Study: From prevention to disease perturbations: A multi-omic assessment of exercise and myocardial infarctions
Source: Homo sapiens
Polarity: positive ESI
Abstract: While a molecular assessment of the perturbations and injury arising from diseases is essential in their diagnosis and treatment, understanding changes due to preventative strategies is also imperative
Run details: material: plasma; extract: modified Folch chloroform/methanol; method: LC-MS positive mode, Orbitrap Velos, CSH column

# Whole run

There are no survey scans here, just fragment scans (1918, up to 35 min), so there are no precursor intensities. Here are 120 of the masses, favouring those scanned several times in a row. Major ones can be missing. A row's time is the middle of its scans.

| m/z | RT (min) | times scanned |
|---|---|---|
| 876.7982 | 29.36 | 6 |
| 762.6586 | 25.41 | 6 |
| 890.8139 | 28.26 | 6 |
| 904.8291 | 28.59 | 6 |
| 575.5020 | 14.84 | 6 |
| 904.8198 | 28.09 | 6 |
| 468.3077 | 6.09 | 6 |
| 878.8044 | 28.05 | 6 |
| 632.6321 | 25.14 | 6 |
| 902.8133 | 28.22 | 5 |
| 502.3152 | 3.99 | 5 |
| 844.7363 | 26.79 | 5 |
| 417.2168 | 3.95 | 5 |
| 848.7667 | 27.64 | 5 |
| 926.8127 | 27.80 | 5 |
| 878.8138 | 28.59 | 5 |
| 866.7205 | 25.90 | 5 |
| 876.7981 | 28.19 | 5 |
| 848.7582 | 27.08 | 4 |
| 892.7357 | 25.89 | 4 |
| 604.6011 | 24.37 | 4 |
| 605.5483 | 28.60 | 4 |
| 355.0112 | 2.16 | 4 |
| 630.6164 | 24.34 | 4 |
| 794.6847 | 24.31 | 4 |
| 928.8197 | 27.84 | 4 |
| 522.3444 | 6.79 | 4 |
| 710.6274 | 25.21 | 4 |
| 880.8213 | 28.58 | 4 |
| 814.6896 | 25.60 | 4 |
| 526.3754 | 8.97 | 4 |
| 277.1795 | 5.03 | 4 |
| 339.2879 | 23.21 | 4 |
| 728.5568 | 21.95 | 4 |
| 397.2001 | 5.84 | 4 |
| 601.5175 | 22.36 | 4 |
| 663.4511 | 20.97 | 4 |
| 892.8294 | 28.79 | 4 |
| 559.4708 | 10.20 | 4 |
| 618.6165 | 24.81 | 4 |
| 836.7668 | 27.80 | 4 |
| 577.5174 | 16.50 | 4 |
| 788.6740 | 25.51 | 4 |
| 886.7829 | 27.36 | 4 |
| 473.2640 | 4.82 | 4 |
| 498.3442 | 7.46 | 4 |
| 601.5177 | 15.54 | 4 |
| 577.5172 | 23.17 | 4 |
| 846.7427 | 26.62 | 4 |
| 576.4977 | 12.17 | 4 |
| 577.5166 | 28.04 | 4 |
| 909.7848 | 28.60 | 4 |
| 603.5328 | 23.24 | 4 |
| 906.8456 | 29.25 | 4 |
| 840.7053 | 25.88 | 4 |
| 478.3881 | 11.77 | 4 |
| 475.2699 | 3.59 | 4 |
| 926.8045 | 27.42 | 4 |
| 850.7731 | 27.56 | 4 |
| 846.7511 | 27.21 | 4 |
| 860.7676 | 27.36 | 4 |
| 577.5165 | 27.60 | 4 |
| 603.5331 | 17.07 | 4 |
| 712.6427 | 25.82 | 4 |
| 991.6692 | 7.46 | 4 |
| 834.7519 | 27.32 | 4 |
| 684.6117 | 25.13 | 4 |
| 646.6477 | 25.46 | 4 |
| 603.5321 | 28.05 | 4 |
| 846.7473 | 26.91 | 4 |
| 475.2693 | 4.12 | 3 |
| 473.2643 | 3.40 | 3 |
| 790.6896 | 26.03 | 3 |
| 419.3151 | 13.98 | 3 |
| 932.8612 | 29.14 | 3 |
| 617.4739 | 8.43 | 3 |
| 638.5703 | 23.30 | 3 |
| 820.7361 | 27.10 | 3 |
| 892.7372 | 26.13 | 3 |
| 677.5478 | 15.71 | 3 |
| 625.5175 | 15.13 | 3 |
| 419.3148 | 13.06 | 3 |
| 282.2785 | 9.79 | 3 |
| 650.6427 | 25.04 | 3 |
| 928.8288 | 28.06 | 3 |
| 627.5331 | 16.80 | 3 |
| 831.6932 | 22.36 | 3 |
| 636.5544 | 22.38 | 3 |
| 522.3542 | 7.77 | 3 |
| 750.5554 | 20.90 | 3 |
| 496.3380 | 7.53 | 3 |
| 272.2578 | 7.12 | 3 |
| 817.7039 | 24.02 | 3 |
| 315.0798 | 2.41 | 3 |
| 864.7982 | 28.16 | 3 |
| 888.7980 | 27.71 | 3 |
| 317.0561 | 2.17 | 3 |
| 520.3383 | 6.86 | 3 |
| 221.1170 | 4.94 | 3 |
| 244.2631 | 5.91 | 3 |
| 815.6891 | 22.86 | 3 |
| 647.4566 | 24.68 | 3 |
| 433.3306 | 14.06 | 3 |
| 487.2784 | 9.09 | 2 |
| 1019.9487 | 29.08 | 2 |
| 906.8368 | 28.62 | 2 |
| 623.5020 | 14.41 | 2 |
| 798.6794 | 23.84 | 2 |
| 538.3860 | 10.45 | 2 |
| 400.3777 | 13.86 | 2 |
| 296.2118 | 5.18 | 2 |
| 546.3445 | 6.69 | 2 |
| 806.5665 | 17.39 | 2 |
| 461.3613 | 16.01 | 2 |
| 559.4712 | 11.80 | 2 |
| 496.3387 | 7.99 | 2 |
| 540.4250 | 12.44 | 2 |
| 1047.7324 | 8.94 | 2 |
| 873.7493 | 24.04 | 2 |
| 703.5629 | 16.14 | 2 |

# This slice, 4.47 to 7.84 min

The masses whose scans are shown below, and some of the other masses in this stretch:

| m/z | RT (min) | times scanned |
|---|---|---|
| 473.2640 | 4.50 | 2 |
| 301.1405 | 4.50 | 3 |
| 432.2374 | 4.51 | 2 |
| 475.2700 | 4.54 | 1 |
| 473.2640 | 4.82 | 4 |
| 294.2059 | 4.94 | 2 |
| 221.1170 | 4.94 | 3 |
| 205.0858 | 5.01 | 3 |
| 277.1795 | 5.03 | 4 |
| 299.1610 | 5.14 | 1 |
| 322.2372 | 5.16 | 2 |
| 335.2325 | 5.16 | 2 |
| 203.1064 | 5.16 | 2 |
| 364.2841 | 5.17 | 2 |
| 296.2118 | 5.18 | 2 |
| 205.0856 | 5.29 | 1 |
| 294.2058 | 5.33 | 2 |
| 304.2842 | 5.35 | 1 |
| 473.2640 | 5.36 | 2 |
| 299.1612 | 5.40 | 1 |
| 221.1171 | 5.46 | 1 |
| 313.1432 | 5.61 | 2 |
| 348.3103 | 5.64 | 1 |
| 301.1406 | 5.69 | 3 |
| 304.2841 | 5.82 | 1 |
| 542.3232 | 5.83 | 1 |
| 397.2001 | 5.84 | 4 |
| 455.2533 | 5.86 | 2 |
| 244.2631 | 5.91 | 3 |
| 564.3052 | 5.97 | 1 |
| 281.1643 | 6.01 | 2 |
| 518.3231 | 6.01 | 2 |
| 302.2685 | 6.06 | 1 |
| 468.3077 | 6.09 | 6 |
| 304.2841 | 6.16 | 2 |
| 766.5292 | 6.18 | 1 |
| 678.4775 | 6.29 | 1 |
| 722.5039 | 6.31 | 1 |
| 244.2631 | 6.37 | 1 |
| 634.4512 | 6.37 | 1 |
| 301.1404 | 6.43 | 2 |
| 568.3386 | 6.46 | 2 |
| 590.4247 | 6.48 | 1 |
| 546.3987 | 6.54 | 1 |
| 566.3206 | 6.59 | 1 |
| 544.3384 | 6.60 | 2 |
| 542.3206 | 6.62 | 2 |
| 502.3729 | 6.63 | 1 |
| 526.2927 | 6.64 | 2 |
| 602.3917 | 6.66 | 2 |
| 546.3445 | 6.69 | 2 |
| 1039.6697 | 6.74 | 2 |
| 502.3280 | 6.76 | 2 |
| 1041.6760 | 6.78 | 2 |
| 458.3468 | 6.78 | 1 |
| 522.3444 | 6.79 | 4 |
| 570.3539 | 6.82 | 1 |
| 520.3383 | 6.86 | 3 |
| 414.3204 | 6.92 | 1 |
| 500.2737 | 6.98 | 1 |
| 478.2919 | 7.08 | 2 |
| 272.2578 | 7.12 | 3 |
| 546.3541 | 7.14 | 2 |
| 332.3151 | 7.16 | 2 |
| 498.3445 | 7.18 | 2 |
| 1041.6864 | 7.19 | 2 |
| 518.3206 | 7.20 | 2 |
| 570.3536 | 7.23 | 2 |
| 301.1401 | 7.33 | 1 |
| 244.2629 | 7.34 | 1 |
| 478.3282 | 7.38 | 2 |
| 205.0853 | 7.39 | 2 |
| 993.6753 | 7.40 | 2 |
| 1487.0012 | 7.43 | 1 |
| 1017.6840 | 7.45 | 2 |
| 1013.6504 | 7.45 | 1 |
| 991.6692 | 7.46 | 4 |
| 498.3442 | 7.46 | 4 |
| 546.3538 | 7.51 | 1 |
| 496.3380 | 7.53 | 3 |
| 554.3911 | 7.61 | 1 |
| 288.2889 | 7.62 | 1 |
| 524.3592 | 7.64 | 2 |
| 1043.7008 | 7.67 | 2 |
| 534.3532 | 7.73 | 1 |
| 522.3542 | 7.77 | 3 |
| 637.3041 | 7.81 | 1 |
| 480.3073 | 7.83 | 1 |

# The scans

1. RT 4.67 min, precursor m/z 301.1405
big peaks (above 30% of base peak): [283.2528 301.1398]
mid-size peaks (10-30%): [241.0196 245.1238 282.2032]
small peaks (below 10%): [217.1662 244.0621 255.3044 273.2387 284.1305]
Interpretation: Ion formula probably C16H22NaO4+. Another ion of the same compound would help confirm this.

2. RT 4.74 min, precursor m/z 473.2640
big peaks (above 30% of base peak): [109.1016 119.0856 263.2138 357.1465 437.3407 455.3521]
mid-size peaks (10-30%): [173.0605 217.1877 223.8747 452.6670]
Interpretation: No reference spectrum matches. No formula scored well. Fragments with one fitting formula: 119.0856 C9H11+, 109.1016 C8H13+.

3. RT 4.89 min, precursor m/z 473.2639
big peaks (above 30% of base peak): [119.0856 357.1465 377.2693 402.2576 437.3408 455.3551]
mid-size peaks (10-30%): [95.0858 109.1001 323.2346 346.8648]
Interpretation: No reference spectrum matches. No formula scored well. Fragments with one fitting formula: 119.0856 C9H11+, 95.0858 C7H11+.

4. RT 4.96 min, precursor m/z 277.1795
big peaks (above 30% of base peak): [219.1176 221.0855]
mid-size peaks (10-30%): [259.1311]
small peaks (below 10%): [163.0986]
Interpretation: Composition C17H25O3+; not identified further. A better scan would help confirm this. Much of the strong signal is not assigned to this ion.

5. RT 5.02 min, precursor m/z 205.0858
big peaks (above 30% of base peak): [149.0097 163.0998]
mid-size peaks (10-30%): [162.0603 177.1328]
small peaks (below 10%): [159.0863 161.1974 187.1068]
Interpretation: Ion formula probably C12H13O3+. A better scan would help confirm this. Much of the strong signal is not assigned to this ion.

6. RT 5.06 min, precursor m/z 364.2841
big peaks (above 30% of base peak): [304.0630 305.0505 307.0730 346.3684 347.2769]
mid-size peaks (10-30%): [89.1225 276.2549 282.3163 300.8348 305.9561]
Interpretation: Ion formula probably C22H38NO3+. A better scan would help confirm this. Much of the strong signal is not assigned to this ion.

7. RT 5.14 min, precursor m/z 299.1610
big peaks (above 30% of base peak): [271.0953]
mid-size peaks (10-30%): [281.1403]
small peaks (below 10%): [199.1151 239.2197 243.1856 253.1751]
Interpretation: Composition C17H24NaO3+; not identified further. Another ion of the same compound would help confirm this. Much of the strong signal is not assigned to this ion.

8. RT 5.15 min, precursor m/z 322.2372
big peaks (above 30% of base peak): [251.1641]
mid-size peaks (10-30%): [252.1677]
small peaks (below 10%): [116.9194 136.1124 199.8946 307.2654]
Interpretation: Ion formula probably C19H32NO3+. A better scan would help confirm this. Estimated probability 0.88.

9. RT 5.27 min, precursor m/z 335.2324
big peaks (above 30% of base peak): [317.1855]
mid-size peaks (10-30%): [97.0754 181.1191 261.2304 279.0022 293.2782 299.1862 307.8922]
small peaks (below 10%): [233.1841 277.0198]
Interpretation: Ion formula probably C19H31N2O3+. A better scan would help confirm this. Much of the strong signal is not assigned to this ion.

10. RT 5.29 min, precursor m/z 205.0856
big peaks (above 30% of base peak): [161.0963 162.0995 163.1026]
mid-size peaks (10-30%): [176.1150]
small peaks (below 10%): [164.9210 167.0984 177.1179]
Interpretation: Ion formula probably C12H13O3+. A better scan would help confirm this.

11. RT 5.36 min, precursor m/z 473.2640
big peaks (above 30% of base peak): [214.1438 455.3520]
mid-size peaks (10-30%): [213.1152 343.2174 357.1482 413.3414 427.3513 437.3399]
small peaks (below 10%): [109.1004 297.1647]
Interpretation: Ion formula probably C26H37N2O6+. A better scan would help confirm this.

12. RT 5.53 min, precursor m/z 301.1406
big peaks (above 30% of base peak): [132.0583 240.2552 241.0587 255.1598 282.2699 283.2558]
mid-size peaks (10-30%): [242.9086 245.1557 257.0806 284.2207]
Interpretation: Ion formula probably C16H22NaO4+. A better scan would help confirm this.

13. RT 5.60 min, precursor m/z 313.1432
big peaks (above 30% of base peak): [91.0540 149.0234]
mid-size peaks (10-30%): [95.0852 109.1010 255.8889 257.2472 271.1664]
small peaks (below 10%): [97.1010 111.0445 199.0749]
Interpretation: Tentatively Benzyl butyl phthalate, CCCCOC(=O)c1ccccc1C(=O)OCc1ccccc1 or a related isomer (C19H20O4, [M+H]+). Estimated probability 0.51. Class: Benzene and substituted derivatives.

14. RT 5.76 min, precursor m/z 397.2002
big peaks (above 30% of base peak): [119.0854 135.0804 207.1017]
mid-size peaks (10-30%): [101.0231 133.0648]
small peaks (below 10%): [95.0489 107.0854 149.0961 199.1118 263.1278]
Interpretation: Ion formula probably C24H29O5+. Estimated probability 0.58.
Possible structures for C24H30O6 [M+H-H2O]+ (probability):
Dimethyldibenzylidene sorbitol, Cc1ccc(C2OC3COC(c4ccc(C)c(C)c4)OC3C(C(O)CO)O2)cc1C: 0.10
Cc1cc(C)cc(C2OC3COC(c4cc(C)cc(C)c4)OC3C(C(O)CO)O2)c1: 0.03
other: 0.87

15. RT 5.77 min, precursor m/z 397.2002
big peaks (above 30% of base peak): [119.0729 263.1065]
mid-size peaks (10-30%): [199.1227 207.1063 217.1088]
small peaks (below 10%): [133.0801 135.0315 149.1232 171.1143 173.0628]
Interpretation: Composition C24H29O5+; not identified further. A better scan would help confirm this.

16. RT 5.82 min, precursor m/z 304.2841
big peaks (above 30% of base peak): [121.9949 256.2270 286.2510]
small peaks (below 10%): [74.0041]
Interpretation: Ion formula probably C17H38NO3+. Estimated probability 0.74.

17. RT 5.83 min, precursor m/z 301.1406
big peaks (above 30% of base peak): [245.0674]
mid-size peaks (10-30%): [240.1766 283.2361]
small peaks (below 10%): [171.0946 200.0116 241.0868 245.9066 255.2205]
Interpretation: Ion formula probably C16H22NaO4+. A better scan would help confirm this.

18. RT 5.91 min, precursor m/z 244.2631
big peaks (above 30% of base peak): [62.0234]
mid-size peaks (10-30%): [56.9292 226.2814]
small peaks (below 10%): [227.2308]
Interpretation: Ion formula probably C15H34NO+. Much of the strong signal is not assigned to this ion.

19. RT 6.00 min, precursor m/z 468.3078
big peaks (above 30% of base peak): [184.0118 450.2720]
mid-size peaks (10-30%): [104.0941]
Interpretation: Composition C22H47NO7P+; not identified further. Estimated probability 0.94. Class: Glycerophospholipids. A better scan would help confirm this.

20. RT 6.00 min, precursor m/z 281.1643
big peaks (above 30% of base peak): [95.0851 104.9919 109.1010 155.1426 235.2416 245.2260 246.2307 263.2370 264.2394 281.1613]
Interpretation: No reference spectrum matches. No formula scored well. Fragments with one fitting formula: 155.1426 C10H19O+, 109.1010 C8H13+, 95.0851 C7H11+.

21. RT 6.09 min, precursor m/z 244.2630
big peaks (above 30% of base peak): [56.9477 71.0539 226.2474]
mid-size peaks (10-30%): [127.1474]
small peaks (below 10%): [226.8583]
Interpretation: Ion formula probably C15H34NO+.

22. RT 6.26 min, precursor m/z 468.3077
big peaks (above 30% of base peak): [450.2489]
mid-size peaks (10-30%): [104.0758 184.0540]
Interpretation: Composition C22H47NO7P+; not identified further. A better scan would help confirm this. Much of the strong signal is not assigned to this ion.

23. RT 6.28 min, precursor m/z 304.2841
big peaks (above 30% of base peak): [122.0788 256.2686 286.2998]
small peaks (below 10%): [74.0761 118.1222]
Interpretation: Ion formula probably C17H38NO3+. A better scan would help confirm this. Much of the strong signal is not assigned to this ion.

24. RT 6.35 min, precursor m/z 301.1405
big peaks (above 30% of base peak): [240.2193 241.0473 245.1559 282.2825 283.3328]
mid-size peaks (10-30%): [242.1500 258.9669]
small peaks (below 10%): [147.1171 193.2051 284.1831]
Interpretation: Ion formula probably C16H22NaO4+. Another ion of the same compound would help confirm this.

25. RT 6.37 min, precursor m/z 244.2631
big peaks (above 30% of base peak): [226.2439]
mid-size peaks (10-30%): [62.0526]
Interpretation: Ion formula probably C15H34NO+.

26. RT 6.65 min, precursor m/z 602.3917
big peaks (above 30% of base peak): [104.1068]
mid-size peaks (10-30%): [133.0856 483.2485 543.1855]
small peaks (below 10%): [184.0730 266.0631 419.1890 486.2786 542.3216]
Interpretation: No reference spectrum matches. No formula scored well. Fragments with one fitting formula: 133.0856 C6H13O3+, 104.1068 C5H14NO+. Commonly read as 104.1068 (choline), though other structures fit.

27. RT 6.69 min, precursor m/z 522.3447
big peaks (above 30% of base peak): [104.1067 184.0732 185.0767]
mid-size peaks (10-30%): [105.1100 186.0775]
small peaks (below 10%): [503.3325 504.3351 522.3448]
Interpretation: Probably LPC 18:2, C26H50NO7P, as [M+H]+. What was isolated is the M+2 isotope of that ion. Estimated probability 0.77.

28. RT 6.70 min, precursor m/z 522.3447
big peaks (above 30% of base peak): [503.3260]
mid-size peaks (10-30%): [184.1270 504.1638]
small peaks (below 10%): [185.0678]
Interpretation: Composition C26H51NO7P+; not identified further. What was isolated is the M+2 isotope of that ion.

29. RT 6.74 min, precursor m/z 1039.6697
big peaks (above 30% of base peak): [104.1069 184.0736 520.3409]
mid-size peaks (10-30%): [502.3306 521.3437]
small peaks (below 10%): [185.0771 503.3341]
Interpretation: Ion formula probably C52H101N2O14P2+. Estimated probability 0.84. Class: Glycerophospholipids.

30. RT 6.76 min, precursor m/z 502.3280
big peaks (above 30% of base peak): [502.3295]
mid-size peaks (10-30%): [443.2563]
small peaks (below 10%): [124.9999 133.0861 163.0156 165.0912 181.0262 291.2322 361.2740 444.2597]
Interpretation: Ion formula probably C26H49NO6P+. Estimated probability 0.88.

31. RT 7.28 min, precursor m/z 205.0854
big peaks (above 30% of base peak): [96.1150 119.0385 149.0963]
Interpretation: Ion formula probably C12H13O3+.

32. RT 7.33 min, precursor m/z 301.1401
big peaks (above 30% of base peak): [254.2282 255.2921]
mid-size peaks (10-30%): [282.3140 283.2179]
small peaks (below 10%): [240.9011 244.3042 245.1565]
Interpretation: Composition C16H22NaO4+; not identified further. A better scan would help confirm this.

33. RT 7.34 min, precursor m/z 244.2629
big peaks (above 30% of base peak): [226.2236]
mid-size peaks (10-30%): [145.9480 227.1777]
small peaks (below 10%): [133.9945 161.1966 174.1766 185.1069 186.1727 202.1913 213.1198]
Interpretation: Ion formula probably C15H34NO+. A better scan would help confirm this. Much of the strong signal is not assigned to this ion.

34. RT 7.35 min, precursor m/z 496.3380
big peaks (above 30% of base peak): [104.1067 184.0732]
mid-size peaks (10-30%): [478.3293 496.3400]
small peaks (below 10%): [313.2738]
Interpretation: Lipid: LPC 16:0 (C24H50NO7P, [M+H]+).

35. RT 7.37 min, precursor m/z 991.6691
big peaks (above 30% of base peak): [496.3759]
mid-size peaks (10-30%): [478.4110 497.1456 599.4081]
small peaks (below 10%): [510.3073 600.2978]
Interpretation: Elutes with scan 34, and the two masses fit one molecule, C24H50NO7P, as [M+H]+ there and [2M+H]+ here. That would make the ion C48H101N2O14P2+.

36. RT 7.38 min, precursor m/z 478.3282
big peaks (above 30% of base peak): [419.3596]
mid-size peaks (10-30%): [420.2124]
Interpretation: Composition C24H49NO6P+; not identified further. A better scan would help confirm this.

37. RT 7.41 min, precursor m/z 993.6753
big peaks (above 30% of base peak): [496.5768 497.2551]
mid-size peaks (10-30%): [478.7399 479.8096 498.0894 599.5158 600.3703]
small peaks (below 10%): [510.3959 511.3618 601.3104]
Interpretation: Composition C48H101N2O14P2+; not identified further. What was isolated is the M+2 isotope of that ion.

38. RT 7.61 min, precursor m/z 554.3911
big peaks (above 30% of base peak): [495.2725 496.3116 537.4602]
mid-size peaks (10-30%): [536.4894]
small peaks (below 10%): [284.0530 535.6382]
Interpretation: Ion formula probably C26H57N3O7P+. A better scan would help confirm this.

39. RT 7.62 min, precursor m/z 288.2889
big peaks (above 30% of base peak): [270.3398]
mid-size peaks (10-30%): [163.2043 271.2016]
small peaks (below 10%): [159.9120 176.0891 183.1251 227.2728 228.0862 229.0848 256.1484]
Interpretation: Ion formula probably C17H38NO2+.

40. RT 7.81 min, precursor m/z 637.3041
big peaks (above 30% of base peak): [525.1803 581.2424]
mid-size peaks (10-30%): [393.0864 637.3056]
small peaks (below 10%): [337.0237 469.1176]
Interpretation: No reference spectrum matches. Ranked ion formulas (unconfirmed): C29H49O15+ 0.84. The first would be C29H48O15 as [M+H]+. Neutral losses: C4H8 to 581.2424.

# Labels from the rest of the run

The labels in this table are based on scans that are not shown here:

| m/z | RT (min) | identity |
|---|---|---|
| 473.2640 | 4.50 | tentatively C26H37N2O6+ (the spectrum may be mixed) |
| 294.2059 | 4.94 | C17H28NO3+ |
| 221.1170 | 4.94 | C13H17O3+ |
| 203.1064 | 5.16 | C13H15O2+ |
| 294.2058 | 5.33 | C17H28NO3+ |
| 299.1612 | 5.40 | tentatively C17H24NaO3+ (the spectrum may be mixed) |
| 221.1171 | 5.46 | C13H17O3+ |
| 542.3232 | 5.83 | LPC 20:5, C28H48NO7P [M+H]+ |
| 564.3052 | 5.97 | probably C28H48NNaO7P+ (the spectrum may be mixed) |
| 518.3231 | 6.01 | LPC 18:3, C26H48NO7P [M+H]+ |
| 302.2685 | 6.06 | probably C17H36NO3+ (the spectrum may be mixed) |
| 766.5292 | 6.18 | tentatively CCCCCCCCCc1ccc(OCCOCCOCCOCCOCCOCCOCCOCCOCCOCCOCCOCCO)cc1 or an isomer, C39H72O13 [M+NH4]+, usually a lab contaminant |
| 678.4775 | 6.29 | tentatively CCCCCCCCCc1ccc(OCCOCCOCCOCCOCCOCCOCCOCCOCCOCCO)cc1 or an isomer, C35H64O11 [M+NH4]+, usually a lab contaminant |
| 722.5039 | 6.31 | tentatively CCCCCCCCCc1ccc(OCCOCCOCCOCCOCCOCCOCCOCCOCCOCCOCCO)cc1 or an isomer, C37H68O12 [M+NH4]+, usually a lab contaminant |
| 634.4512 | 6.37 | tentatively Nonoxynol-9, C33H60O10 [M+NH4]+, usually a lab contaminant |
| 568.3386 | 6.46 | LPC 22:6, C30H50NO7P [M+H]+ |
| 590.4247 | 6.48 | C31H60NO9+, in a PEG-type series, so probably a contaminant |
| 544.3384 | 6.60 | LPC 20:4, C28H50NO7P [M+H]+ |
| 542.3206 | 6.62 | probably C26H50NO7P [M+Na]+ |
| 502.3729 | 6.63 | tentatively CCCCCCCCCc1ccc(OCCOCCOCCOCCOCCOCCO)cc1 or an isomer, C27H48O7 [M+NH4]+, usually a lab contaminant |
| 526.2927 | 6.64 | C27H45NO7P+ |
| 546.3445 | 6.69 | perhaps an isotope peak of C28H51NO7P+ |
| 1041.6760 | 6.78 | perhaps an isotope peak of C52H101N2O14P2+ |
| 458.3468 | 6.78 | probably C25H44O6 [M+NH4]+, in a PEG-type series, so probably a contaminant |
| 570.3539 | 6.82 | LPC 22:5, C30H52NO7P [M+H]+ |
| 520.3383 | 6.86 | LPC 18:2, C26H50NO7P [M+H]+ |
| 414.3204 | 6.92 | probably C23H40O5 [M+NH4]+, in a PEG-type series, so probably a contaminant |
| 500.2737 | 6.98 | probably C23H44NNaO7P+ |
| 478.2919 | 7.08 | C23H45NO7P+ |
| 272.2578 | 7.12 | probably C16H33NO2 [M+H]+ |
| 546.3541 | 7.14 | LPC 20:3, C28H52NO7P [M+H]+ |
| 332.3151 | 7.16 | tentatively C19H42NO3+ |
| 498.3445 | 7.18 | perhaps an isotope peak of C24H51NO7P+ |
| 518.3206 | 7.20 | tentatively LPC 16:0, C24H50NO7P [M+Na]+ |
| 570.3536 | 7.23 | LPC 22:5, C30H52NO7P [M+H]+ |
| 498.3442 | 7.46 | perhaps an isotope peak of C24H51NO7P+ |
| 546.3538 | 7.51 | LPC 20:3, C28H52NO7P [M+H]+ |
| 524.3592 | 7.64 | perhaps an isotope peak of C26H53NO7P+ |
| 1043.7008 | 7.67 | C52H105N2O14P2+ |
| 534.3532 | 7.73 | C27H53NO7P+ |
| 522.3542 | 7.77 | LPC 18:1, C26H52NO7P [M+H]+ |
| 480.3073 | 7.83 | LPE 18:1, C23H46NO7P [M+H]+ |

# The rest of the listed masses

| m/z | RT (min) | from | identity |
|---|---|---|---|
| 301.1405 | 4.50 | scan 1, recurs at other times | tentatively C16H22NaO4+ (perhaps background, or a peak's tail) |
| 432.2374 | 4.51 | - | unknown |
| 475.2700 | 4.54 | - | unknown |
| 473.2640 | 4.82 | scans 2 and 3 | unknown |
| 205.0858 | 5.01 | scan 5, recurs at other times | tentatively C12H13O3+ (the spectrum may be mixed) (perhaps background, or a peak's tail) |
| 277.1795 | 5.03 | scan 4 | probably C17H25O3+ (the spectrum may be mixed) |
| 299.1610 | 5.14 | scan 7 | probably C17H24NaO3+ (the spectrum may be mixed) |
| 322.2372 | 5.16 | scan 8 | tentatively C19H32NO3+ |
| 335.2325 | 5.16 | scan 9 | tentatively C19H31N2O3+ (the spectrum may be mixed) |
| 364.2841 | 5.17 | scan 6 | tentatively C22H38NO3+ (the spectrum may be mixed) |
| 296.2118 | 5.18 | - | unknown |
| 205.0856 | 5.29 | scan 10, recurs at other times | tentatively C12H13O3+ (perhaps background, or a peak's tail) |
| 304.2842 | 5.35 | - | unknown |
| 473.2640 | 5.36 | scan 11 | tentatively C26H37N2O6+ |
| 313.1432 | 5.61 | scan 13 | tentatively Benzyl butyl phthalate or an isomer, C19H20O4 [M+H]+, usually a lab contaminant |
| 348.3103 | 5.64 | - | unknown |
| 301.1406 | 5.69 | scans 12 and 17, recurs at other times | tentatively C16H22NaO4+ (perhaps background, or a peak's tail) |
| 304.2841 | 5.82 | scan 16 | tentatively C17H38NO3+ |
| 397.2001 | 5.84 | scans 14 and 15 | tentatively C24H29O5+ |
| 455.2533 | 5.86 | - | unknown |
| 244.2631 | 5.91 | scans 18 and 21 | tentatively C15H34NO+ (the spectrum may be mixed) |
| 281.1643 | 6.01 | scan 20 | unknown |
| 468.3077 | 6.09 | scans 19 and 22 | probably C22H47NO7P+ |
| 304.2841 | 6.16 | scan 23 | tentatively C17H38NO3+ (the spectrum may be mixed) |
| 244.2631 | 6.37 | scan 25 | tentatively C15H34NO+ |
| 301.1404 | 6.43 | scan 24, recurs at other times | tentatively C16H22NaO4+ (perhaps background, or a peak's tail) |
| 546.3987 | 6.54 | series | probably a PEG-type polymer or detergent, one of a series with steps of C2H4O |
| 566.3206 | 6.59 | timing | probably [M+Na]+ of the molecule that gives 544.3384 (LPC 20:4) |
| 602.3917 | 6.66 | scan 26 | unknown |
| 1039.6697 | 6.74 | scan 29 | tentatively C52H101N2O14P2+ |
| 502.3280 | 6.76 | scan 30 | tentatively C26H49NO6P+ |
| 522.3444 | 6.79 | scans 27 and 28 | perhaps an isotope peak of C26H51NO7P+ |
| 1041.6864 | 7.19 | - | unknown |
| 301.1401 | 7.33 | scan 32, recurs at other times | probably C16H22NaO4+ (perhaps background, or a peak's tail) |
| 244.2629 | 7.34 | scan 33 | tentatively C15H34NO+ (the spectrum may be mixed) |
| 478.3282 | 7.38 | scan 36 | probably C24H49NO6P+ |
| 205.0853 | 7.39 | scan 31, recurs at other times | tentatively C12H13O3+ (perhaps background, or a peak's tail) |
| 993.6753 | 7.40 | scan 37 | perhaps an isotope peak of C48H101N2O14P2+ |
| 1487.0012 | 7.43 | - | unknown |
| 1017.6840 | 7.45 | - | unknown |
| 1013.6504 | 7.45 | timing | probably [2M+Na]+ of the molecule that gives 496.3380 (LPC 16:0) |
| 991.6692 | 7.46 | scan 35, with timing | probably [2M+H]+ of the molecule that gives 496.3380 (LPC 16:0) |
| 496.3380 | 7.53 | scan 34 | LPC 16:0, C24H50NO7P [M+H]+ |
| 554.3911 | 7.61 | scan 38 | tentatively C26H57N3O7P+ |
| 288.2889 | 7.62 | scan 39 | tentatively C17H38NO2+ |
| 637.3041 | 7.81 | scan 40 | unknown |

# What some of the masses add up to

- At 6.60 min, 2 masses probably come from one molecule, LPC 20:4 (C28H50NO7P): 544.3384 [M+H]+ and 566.3206 [M+Na]+.
- At 7.53 min, 3 masses probably come from one molecule, LPC 16:0 (C24H50NO7P): 496.3380 [M+H]+, 991.6692 [2M+H]+ and 1013.6504 [2M+Na]+.